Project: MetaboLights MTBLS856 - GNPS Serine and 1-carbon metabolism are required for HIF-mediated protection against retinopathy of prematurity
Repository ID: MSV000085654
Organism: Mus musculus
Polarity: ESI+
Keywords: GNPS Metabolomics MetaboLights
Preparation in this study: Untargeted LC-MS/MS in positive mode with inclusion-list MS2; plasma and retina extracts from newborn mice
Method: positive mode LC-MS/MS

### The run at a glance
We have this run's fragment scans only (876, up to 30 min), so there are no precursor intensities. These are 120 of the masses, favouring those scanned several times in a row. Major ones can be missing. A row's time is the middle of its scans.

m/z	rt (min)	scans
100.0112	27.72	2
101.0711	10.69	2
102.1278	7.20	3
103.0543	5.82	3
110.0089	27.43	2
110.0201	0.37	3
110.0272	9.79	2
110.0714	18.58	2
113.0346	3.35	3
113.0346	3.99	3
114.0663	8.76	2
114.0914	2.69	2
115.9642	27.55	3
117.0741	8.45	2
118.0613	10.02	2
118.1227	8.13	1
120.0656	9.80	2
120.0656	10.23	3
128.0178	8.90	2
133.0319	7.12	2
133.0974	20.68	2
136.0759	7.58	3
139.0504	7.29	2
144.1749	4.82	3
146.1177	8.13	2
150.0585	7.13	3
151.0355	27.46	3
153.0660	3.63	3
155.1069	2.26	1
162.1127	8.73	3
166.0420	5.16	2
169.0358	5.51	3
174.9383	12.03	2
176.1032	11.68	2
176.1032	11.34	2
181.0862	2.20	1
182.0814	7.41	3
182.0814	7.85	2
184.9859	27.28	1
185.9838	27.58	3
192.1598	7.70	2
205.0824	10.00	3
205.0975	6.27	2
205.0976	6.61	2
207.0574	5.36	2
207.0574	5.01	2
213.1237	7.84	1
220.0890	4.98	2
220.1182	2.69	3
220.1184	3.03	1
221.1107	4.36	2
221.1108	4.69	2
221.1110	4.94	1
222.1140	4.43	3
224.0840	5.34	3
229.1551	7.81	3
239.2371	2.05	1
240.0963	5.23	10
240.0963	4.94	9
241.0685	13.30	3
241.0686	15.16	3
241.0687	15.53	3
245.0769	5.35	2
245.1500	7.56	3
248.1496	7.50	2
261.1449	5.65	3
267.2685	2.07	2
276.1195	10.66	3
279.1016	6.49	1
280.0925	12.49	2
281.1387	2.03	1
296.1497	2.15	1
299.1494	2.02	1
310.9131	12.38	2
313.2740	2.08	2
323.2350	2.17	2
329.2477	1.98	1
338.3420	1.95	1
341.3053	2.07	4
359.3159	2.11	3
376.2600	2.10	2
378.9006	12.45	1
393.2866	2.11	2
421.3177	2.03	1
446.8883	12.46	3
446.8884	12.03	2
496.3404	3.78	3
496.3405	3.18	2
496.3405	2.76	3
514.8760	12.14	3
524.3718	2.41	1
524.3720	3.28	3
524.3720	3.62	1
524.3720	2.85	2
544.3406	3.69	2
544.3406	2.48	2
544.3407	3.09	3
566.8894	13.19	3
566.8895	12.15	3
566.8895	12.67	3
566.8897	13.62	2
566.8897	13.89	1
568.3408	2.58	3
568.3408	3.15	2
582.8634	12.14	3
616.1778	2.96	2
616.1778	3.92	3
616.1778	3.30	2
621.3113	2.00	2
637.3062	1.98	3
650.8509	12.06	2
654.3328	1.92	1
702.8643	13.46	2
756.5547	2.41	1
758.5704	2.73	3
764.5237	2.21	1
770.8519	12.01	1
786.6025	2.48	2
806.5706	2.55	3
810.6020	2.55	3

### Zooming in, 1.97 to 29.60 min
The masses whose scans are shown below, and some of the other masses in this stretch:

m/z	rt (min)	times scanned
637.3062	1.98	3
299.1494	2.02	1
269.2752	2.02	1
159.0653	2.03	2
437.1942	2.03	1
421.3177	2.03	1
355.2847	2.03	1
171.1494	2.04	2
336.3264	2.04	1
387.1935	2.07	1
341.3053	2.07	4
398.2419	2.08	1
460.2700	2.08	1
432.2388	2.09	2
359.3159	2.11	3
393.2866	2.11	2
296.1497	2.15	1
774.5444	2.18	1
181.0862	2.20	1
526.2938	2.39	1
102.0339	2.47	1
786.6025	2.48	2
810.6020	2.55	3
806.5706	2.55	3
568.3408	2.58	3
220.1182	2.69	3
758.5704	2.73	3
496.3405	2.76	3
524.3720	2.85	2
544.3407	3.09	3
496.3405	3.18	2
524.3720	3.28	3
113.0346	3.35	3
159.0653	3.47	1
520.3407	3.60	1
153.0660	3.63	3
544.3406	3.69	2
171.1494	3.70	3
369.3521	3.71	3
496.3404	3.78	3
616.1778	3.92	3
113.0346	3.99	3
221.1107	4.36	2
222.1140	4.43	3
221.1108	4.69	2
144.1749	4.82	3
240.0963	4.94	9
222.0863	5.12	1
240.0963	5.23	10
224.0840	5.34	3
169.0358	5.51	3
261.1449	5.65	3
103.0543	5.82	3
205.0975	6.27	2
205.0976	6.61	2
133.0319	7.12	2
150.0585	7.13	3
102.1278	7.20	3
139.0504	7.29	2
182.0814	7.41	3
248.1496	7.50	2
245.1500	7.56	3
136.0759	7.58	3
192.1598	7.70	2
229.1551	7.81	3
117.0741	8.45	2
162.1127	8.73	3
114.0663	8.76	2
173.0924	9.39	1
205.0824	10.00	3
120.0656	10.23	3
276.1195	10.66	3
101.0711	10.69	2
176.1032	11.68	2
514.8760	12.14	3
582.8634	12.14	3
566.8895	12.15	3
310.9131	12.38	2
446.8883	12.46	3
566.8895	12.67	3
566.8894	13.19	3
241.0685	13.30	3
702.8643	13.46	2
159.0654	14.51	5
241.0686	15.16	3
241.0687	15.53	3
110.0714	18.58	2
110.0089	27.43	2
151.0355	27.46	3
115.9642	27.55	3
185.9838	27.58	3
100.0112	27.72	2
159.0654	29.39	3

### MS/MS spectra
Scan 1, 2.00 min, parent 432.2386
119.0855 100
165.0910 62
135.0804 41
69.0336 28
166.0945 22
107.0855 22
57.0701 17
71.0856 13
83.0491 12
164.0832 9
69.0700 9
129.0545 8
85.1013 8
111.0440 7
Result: Tentative composition C24H34NO6+.
Peaks: 165.0910 C10H13O2+; 135.0804 C9H11O+; 129.0545 C6H9O3+; 119.0855 C9H11+; 111.0440 C6H7O2+; 107.0855 C8H11+; 85.1013 C6H13+; 83.0491 C5H7O+; 71.0856 C5H11+; 69.0700 C5H9+; 69.0336 C4H5O+; 57.0701 C4H9+

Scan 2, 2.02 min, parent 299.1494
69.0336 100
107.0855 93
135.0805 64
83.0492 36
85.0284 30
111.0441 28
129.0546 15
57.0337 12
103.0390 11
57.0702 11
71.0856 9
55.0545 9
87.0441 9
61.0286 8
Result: Likely formula C15H22O6 ([M+H]+, ion C15H23O6+).
Peaks: 135.0805 C9H11O+; 129.0546 C6H9O3+; 111.0441 C6H7O2+; 107.0855 C8H11+; 103.0390 C4H7O3+; 87.0441 C4H7O2+; 85.0284 C4H5O2+; 83.0492 C5H7O+; 71.0856 C5H11+; 69.0336 C4H5O+; 61.0286 C2H5O2+; 57.0702 C4H9+; 57.0337 C3H5O+; 55.0545 C4H7+

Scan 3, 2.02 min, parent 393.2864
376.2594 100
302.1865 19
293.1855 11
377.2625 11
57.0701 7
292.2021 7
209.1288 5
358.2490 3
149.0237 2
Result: Tentatively CC(C)(C)C(=O)Nc1cc(NC(=O)C(C)(C)C)cc(NC(=O)C(C)(C)C)c1 (C21H33N3O3, [M+NH4]+).
Chance of each structure for C21H33N3O3 [M+NH4]+: CC(C)(C)C(=O)Nc1cc(NC(=O)C(C)(C)C)cc(NC(=O)C(C)(C)C)c1: 0.67; N-[3,5-bis(2-methylbutanoylamino)phenyl]-2-methylbutanamide, CCC(C)C(=O)Nc1cc(NC(=O)C(C)CC)cc(NC(=O)C(C)CC)c1: 0.05; other: 0.28
Peaks: 376.2594 C21H34N3O3+; 293.1855 C16H25N2O3+; 292.2021 C16H26N3O2+; 209.1288 C11H17N2O2+; 57.0701 C4H9+

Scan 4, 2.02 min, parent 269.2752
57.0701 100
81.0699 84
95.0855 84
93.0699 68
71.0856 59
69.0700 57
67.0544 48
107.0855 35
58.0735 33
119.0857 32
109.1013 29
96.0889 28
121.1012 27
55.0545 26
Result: Tentative composition C18H35O+. The selected precursor is its M+2 isotope peak.

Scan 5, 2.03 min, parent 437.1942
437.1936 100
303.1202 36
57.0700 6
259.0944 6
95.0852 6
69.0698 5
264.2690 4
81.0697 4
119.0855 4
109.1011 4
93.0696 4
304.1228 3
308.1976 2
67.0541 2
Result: Likely Dimethyldibenzylidene sorbitol, Cc1ccc(C2OC3COC(c4ccc(C)c(C)c4)OC3C(C(O)CO)O2)cc1C or a close isomer (C24H30O6, [M+Na]+). This scan alone may not settle the call.
Chance of each structure for C24H30O6 [M+Na]+: Dimethyldibenzylidene sorbitol, Cc1ccc(C2OC3COC(c4ccc(C)c(C)c4)OC3C(C(O)CO)O2)cc1C: 0.39; CCc1ccc(C2OC3COC(c4ccc(CC)cc4)OC3C(C(O)CO)O2)cc1: 0.16; Cc1ccc(C2OC3COC(c4ccc(C)cc4C)OC3C(C(O)CO)O2)c(C)c1: 0.05; Cc1cc(C)cc(C2OC3COC(c4cc(C)cc(C)c4)OC3C(C(O)CO)O2)c1: 0.04; Cc1cccc(C2OC3COC(c4cccc(C)c4C)OC3C(C(O)CO)O2)c1C: 0.03; other: 0.33
Peaks: 437.1936 C24H30NaO6+ precursor; 303.1202 C15H20NaO5+; 259.0944 C13H16NaO4+; 119.0855 C9H11+; 109.1011 C8H13+; 95.0852 C7H11+; 93.0696 C7H9+; 81.0697 C6H9+; 69.0698 C5H9+; 67.0541 C5H7+; 57.0700 C4H9+

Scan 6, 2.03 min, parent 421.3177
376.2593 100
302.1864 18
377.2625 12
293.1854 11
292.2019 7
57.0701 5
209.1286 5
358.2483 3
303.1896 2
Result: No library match. Candidate ion formulas, none certain: C23H41N4O3+, score 0.50. Precursor loses C2H7N to 376.2593. Small ions: 57.0701 C4H9+.

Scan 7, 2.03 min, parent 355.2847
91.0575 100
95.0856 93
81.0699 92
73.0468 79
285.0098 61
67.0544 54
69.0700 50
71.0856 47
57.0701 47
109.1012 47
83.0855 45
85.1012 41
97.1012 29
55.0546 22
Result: Likely formula C21H38O4 ([M+H]+, ion C21H39O4+).
Peaks: 109.1012 C8H13+; 97.1012 C7H13+; 95.0856 C7H11+; 85.1012 C6H13+; 83.0855 C6H11+; 81.0699 C6H9+; 71.0856 C5H11+; 69.0700 C5H9+; 67.0544 C5H7+; 57.0701 C4H9+; 55.0546 C4H7+

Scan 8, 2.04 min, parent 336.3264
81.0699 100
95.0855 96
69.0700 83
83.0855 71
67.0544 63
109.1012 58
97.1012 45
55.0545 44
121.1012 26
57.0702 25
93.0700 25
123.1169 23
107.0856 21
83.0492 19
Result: Tentatively the lipid FA 22:2 amide (C22H41NO, [M+H]+).
Peaks: 123.1169 C9H15+; 121.1012 C9H13+; 109.1012 C8H13+; 107.0856 C8H11+; 97.1012 C7H13+; 95.0855 C7H11+; 93.0700 C7H9+; 83.0855 C6H11+; 83.0492 C5H7O+; 81.0699 C6H9+; 69.0700 C5H9+; 67.0544 C5H7+; 57.0702 C4H9+; 55.0545 C4H7+

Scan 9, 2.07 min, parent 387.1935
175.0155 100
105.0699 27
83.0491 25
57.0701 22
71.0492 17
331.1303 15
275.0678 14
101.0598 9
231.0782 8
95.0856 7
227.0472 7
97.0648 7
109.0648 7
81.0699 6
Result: Tentative composition C21H27N2O5+.

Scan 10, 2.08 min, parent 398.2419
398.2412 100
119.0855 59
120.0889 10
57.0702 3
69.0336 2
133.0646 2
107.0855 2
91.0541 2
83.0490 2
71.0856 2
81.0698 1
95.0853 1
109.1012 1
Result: Elutes with scan 3, and together they fit one molecule, C21H33N3O3, as [M+NH4]+ there and [M+Na]+ here. Tentatively CC(C)(C)C(=O)Nc1cc(NC(=O)C(C)(C)C)cc(NC(=O)C(C)(C)C)c1 (C21H33N3O3, [M+Na]+). This ion alone may not settle the call.
Peaks: 398.2412 C21H33N3NaO3+ precursor; 119.0855 C9H11+; 69.0336 C4H5O+; 57.0702 C4H9+

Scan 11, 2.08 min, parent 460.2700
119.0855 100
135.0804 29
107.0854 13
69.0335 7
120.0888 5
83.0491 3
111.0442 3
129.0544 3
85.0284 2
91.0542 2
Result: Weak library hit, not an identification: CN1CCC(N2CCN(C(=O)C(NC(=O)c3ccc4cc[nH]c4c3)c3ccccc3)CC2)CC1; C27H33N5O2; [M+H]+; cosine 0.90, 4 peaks. Candidate ion formulas, none certain: C26H38NO6+, score 0.86. Assuming C26H38NO6+: fragment formulas: 135.0804 C9H11O+, 119.0855 C9H11+, 107.0854 C8H11+, 69.0335 C4H5O+.

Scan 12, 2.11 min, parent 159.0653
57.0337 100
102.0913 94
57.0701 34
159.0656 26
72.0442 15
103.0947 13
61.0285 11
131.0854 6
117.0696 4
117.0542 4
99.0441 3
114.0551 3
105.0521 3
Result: Composition C7H11O4+; not identified further. This scan alone may not settle the call.
Peaks: 159.0656 C7H11O4+ precursor; 61.0285 C2H5O2+; 57.0701 C4H9+; 57.0337 C3H5O+

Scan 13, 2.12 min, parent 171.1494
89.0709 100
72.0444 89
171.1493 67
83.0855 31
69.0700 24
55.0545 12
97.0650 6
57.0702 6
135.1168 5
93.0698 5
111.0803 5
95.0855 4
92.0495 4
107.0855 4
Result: Tentatively 3-Cyclohexyl-1,1-dimethylurea, CN(C)C(=O)NC1CCCCC1 (C9H18N2O, [M+H]+).
Chance of each structure for C9H18N2O [M+H]+: 3-Cyclohexyl-1,1-dimethylurea, CN(C)C(=O)NC1CCCCC1: 0.60; other: 0.40
Peaks: 171.1493 C9H19N2O+ precursor; 111.0803 C7H11O+; 107.0855 C8H11+; 97.0650 C6H9O+; 95.0855 C7H11+; 93.0698 C7H9+; 92.0495 C6H6N+; 89.0709 C3H9N2O+; 83.0855 C6H11+; 72.0444 C3H6NO+; 69.0700 C5H9+; 57.0702 C4H9+; 55.0545 C4H7+

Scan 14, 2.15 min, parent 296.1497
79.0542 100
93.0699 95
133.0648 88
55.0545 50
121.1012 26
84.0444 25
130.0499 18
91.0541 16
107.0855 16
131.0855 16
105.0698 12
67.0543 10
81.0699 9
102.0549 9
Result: Likely formula C15H21NO5 ([M+H]+, ion C15H22NO5+).
Peaks: 133.0648 C9H9O+; 131.0855 C10H11+; 130.0499 C5H8NO3+; 121.1012 C9H13+; 107.0855 C8H11+; 105.0698 C8H9+; 102.0549 C4H8NO2+; 93.0699 C7H9+; 91.0541 C7H7+; 84.0444 C4H6NO+; 81.0699 C6H9+; 79.0542 C6H7+; 67.0543 C5H7+; 55.0545 C4H7+

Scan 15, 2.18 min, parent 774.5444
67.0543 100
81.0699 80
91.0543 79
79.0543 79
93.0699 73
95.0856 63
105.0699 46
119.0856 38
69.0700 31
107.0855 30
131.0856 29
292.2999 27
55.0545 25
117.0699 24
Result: Tentative composition C45H77NO7P+.
Peaks: 292.2999 C20H38N+; 131.0856 C10H11+; 119.0856 C9H11+; 117.0699 C9H9+; 107.0855 C8H11+; 105.0699 C8H9+; 95.0856 C7H11+; 93.0699 C7H9+; 91.0543 C7H7+; 81.0699 C6H9+; 79.0543 C6H7+; 69.0700 C5H9+; 67.0543 C5H7+; 55.0545 C4H7+

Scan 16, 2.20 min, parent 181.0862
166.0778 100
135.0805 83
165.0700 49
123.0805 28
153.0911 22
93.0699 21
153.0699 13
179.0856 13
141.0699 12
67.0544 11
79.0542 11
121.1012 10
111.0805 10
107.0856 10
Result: Tentative composition C10H13O3+. The call may need more than this one scan.
Peaks: 153.0911 C9H13O2+; 135.0805 C9H11O+; 123.0805 C8H11O+; 111.0805 C7H11O+; 107.0856 C8H11+; 93.0699 C7H9+; 79.0542 C6H7+; 67.0544 C5H7+

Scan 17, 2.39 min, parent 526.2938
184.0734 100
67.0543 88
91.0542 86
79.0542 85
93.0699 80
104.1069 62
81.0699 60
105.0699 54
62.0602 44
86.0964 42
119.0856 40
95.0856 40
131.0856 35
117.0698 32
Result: Tentative composition C27H45NO7P+.
Peaks: 184.0734 C5H15NO4P+; 131.0856 C10H11+; 119.0856 C9H11+; 117.0698 C9H9+; 105.0699 C8H9+; 104.1069 C5H14NO+; 95.0856 C7H11+; 93.0699 C7H9+; 91.0542 C7H7+; 86.0964 C5H12N+; 81.0699 C6H9+; 79.0542 C6H7+; 67.0543 C5H7+; 62.0602 C2H8NO+

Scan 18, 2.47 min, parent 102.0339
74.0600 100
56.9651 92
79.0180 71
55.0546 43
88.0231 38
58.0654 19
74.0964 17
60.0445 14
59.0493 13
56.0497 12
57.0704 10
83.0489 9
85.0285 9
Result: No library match. No confident formula.

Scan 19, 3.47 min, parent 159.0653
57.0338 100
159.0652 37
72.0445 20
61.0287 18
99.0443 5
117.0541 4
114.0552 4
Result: Composition C7H11O4+; not identified further.
Peaks: 159.0652 C7H11O4+ precursor; 117.0541 C5H9O3+; 99.0443 C5H7O2+; 61.0287 C2H5O2+; 57.0338 C3H5O+

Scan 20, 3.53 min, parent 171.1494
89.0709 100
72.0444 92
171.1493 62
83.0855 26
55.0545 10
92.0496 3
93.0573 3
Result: Likely formula C9H18N2O ([M+H]+, ion C9H19N2O+).
Chance of each structure for C9H18N2O [M+H]+: 3-Cyclohexyl-1,1-dimethylurea, CN(C)C(=O)NC1CCCCC1: 0.28; other: 0.72
Peaks: 171.1493 C9H19N2O+ precursor; 89.0709 C3H9N2O+; 83.0855 C6H11+; 72.0444 C3H6NO+; 55.0545 C4H7+

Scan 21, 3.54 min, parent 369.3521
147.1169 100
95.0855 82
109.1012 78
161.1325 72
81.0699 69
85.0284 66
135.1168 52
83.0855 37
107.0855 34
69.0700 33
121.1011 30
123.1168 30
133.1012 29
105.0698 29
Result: Composition C27H45+; not identified further.
Peaks: 161.1325 C12H17+; 147.1169 C11H15+; 135.1168 C10H15+; 133.1012 C10H13+; 123.1168 C9H15+; 121.1011 C9H13+; 109.1012 C8H13+; 107.0855 C8H11+; 105.0698 C8H9+; 95.0855 C7H11+; 83.0855 C6H11+; 81.0699 C6H9+; 69.0700 C5H9+

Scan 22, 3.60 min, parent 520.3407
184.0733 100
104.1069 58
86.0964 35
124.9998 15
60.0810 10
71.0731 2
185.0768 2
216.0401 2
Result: Fragments are those of a lysophosphatidylcholine. Mass fits LPC 18:2, C26H50NO7P, as [M+H]+.
Peaks: 184.0733 C5H15NO4P+; 124.9998 C2H6O4P+; 104.1069 C5H14NO+; 86.0964 C5H12N+; 60.0810 C3H10N+

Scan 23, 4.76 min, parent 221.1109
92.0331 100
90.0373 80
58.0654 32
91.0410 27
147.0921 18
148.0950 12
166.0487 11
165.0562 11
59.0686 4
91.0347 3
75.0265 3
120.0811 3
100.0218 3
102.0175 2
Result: Likely Xylazine, Cc1cccc(C)c1NC1=NCCCS1 (C12H16N2S, [M+H]+).
Chance of each structure for C12H16N2S [M+H]+: Xylazine, Cc1cccc(C)c1NC1=NCCCS1: 0.76; other: 0.24
Peaks: 147.0921 C9H11N2+; 90.0373 C3H8NS+; 58.0654 C3H8N+

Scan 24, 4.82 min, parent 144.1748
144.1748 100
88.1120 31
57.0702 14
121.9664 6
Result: Likely formula C9H21N ([M+H]+, ion C9H22N+). Likely class: Organonitrogen compounds.
Peaks: 144.1748 C9H22N+ precursor; 88.1120 C5H14N+; 57.0702 C4H9+

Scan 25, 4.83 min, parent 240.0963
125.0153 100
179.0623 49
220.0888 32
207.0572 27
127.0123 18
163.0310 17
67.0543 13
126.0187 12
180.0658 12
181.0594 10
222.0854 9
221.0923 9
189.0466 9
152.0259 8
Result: Likely Ketamine, CNC1(c2ccccc2Cl)CCCCC1=O (C13H16ClNO, [M+H]+). The selected precursor is its M+2 isotope peak.

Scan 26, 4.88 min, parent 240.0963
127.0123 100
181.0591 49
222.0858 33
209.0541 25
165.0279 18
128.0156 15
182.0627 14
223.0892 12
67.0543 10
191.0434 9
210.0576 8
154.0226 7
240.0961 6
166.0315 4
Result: Tentative composition C13H17ClNO+. The selected precursor is its M+2 isotope peak.

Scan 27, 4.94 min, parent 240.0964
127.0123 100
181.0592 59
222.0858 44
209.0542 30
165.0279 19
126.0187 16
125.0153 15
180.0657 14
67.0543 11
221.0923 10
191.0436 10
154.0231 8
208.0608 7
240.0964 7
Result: Composition C13H17ClNO+; not identified further. The selected precursor is its M+2 isotope peak.

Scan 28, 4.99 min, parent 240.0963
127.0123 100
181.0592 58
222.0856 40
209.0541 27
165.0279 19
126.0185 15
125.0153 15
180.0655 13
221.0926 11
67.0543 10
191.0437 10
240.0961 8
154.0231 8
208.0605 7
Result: Composition C13H17ClNO+; not identified further. The selected precursor is its M+2 isotope peak.

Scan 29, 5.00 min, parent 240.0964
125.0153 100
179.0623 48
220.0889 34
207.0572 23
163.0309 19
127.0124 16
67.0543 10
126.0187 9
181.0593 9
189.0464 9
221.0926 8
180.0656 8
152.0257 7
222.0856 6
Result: Likely Ketamine, CNC1(c2ccccc2Cl)CCCCC1=O (C13H16ClNO, [M+H]+). Likely class: Benzene and substituted derivatives. The selected precursor is its M+2 isotope peak.

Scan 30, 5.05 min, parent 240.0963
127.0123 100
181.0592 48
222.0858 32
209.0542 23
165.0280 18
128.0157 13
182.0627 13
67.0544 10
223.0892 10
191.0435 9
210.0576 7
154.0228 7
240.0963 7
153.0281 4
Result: Tentative composition C13H17ClNO+. The selected precursor is its M+2 isotope peak.

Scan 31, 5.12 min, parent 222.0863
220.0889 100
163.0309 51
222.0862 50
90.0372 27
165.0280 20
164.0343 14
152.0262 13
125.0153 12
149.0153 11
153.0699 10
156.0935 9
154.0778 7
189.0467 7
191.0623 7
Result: Likely Ketamine, CNC1(c2ccccc2Cl)CCCCC1=O (C13H16ClNO, [M+H-H2O]+). The selected precursor is its M+2 isotope peak.

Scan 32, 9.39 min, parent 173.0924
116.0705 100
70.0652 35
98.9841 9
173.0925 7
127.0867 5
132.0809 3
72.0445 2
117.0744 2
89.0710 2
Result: Likely Glycyl-L-proline, NCC(=O)N1CCCC1C(=O)O or a close isomer (C7H12N2O3, [M+H]+).
Peaks: 173.0925 C7H13N2O3+ precursor; 127.0867 C6H11N2O+; 116.0705 C5H10NO2+; 70.0652 C4H8N+

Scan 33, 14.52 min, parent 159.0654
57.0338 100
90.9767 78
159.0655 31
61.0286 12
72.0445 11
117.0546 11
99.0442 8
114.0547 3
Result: Likely formula C7H10O4 ([M+H]+, ion C7H11O4+). This scan alone may not settle the call.
Chance of each structure for C7H10O4 [M+H]+: [(E)-3-acetyloxyprop-2-enyl] acetate, CC(=O)OC=CCOC(C)=O: 0.10; other: 0.90
Peaks: 159.0655 C7H11O4+ precursor; 117.0546 C5H9O3+; 99.0442 C5H7O2+; 61.0286 C2H5O2+; 57.0338 C3H5O+

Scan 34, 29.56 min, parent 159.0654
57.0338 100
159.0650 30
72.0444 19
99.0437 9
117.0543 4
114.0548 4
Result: Likely formula C7H10O4 ([M+H]+, ion C7H11O4+).
Chance of each structure for C7H10O4 [M+H]+: [(E)-3-acetyloxyprop-2-enyl] acetate, CC(=O)OC=CCOC(C)=O: 0.11; methyl 2,4-dioxohexanoate, CCC(=O)CC(=O)C(=O)OC: 0.03; other: 0.86
Peaks: 159.0650 C7H11O4+ precursor; 117.0543 C5H9O3+; 99.0437 C5H7O2+; 57.0338 C3H5O+

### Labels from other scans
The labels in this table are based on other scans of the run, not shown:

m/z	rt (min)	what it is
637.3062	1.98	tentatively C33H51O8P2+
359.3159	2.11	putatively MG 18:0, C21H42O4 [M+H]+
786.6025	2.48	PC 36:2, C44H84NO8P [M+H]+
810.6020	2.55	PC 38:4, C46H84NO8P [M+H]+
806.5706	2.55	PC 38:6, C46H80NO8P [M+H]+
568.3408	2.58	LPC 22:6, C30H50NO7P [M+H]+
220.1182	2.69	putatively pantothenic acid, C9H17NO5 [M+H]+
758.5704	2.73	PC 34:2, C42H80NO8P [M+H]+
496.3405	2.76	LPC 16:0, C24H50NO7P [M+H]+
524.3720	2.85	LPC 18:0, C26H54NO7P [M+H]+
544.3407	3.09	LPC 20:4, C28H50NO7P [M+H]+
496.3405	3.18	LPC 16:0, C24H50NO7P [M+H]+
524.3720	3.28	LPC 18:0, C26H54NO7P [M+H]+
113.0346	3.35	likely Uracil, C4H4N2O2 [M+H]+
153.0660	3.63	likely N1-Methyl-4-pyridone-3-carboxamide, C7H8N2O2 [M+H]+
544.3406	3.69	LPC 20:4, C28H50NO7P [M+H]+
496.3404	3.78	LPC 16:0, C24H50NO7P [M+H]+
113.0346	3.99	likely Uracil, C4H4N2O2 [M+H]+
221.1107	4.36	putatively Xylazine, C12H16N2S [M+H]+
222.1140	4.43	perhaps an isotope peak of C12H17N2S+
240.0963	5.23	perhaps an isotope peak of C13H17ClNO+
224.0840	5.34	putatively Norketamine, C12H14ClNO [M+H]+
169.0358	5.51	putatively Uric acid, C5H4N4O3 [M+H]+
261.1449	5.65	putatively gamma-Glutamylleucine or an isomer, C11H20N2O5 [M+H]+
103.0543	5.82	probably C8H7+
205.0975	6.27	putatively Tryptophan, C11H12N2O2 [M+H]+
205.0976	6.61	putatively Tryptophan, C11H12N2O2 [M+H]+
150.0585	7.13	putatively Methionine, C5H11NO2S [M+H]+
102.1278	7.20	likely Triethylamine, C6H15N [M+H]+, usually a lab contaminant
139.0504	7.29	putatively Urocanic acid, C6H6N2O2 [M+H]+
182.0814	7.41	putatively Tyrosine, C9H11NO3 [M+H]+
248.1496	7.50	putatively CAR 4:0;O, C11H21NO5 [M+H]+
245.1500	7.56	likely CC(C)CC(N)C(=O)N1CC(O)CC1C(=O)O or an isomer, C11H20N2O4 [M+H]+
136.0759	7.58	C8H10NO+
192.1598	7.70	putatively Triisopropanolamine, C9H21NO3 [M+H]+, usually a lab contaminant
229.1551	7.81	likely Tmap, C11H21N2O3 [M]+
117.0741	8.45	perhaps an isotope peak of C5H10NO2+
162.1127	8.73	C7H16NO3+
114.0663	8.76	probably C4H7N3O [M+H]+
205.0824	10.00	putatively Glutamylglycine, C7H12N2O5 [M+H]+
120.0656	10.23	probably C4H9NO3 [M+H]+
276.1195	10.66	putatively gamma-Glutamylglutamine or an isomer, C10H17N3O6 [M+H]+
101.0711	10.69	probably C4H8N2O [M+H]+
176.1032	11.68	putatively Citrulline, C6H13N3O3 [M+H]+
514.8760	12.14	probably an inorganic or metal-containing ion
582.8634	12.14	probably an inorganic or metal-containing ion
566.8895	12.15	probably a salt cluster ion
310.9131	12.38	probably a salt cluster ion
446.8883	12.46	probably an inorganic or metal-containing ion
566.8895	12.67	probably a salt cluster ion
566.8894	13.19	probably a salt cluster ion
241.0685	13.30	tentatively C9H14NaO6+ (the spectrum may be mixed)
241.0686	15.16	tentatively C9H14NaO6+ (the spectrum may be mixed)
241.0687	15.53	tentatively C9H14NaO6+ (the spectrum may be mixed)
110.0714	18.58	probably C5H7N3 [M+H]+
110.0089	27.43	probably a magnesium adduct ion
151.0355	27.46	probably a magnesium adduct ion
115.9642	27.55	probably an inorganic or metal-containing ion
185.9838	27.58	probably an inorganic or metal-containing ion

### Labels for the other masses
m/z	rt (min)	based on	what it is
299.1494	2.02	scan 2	probably C15H22O6 [M+H]+
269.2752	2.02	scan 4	perhaps an isotope peak of C18H35O+
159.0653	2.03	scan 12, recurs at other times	probably C7H11O4+ (perhaps background, or a peak's tail)
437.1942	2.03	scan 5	likely Dimethyldibenzylidene sorbitol or an isomer, C24H30O6 [M+Na]+
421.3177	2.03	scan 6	not assigned
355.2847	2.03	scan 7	probably C21H38O4 [M+H]+
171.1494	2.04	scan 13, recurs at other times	tentatively 3-Cyclohexyl-1,1-dimethylurea, C9H18N2O [M+H]+ (perhaps background, or a peak's tail)
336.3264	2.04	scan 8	tentatively FA 22:2 amide, C22H41NO [M+H]+, usually a lab contaminant
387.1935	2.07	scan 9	tentatively C21H27N2O5+
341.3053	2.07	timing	probably [M+H-H2O]+ of the molecule that gives 359.3159 (putatively MG 18:0)
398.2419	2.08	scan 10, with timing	probably [M+Na]+ of the molecule that gives 393.2866 (C21H33N3O3), usually a lab contaminant
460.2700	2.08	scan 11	not assigned
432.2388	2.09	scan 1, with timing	probably [M+NH4]+ of the molecule that gives 437.1942 (likely Dimethyldibenzylidene sorbitol or an isomer)
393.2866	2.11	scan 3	tentatively CC(C)(C)C(=O)Nc1cc(NC(=O)C(C)(C)C)cc(NC(=O)C(C)(C)C)c1, C21H33N3O3 [M+NH4]+, usually a lab contaminant
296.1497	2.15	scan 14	probably C15H21NO5 [M+H]+
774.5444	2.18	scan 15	tentatively C45H77NO7P+
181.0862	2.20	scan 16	tentatively C10H13O3+
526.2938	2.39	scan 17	tentatively C27H45NO7P+
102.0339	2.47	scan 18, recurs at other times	not assigned (perhaps background, or a peak's tail)
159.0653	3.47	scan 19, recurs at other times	C7H11O4+ (perhaps background, or a peak's tail)
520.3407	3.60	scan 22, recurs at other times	LPC 18:2, C26H50NO7P [M+H]+ (perhaps background, or a peak's tail)
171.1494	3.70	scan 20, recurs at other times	probably C9H18N2O [M+H]+ (perhaps background, or a peak's tail)
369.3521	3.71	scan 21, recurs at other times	C27H45+ (perhaps background, or a peak's tail)
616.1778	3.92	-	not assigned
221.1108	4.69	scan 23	likely Xylazine, C12H16N2S [M+H]+
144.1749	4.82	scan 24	probably C9H21N [M+H]+
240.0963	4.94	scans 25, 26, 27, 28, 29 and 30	perhaps an isotope peak of C13H17ClNO+
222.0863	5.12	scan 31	perhaps an isotope peak of C13H15ClN+
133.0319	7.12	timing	probably [M+H-NH3]+ of the molecule that gives 150.0585 (putatively Methionine)
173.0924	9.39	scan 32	likely Glycyl-L-proline or an isomer, C7H12N2O3 [M+H]+
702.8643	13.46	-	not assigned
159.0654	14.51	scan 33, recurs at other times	probably C7H10O4 [M+H]+ (perhaps background, or a peak's tail)
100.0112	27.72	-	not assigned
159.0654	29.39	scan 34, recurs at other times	probably C7H10O4 [M+H]+ (perhaps background, or a peak's tail)

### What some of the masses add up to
- At 2.03 min, 2 masses probably come from one molecule, likely Dimethyldibenzylidene sorbitol or an isomer (C24H30O6): 437.1942 [M+Na]+ and 432.2388 [M+NH4]+.
- At 2.11 min, 2 masses probably come from one molecule, putatively MG 18:0 (C21H42O4): 359.3159 [M+H]+ and 341.3053 [M+H-H2O]+.
- At 2.11 min, 2 masses probably come from one molecule, tentatively CC(C)(C)C(=O)Nc1cc(NC(=O)C(C)(C)C)cc(NC(=O)C(C)(C)C)c1 (C21H33N3O3), usually a lab contaminant: 393.2866 [M+NH4]+ and 398.2419 [M+Na]+.
- At 7.13 min, 2 masses probably come from one molecule, putatively Methionine (C5H11NO2S): 150.0585 [M+H]+ and 133.0319 [M+H-NH3]+.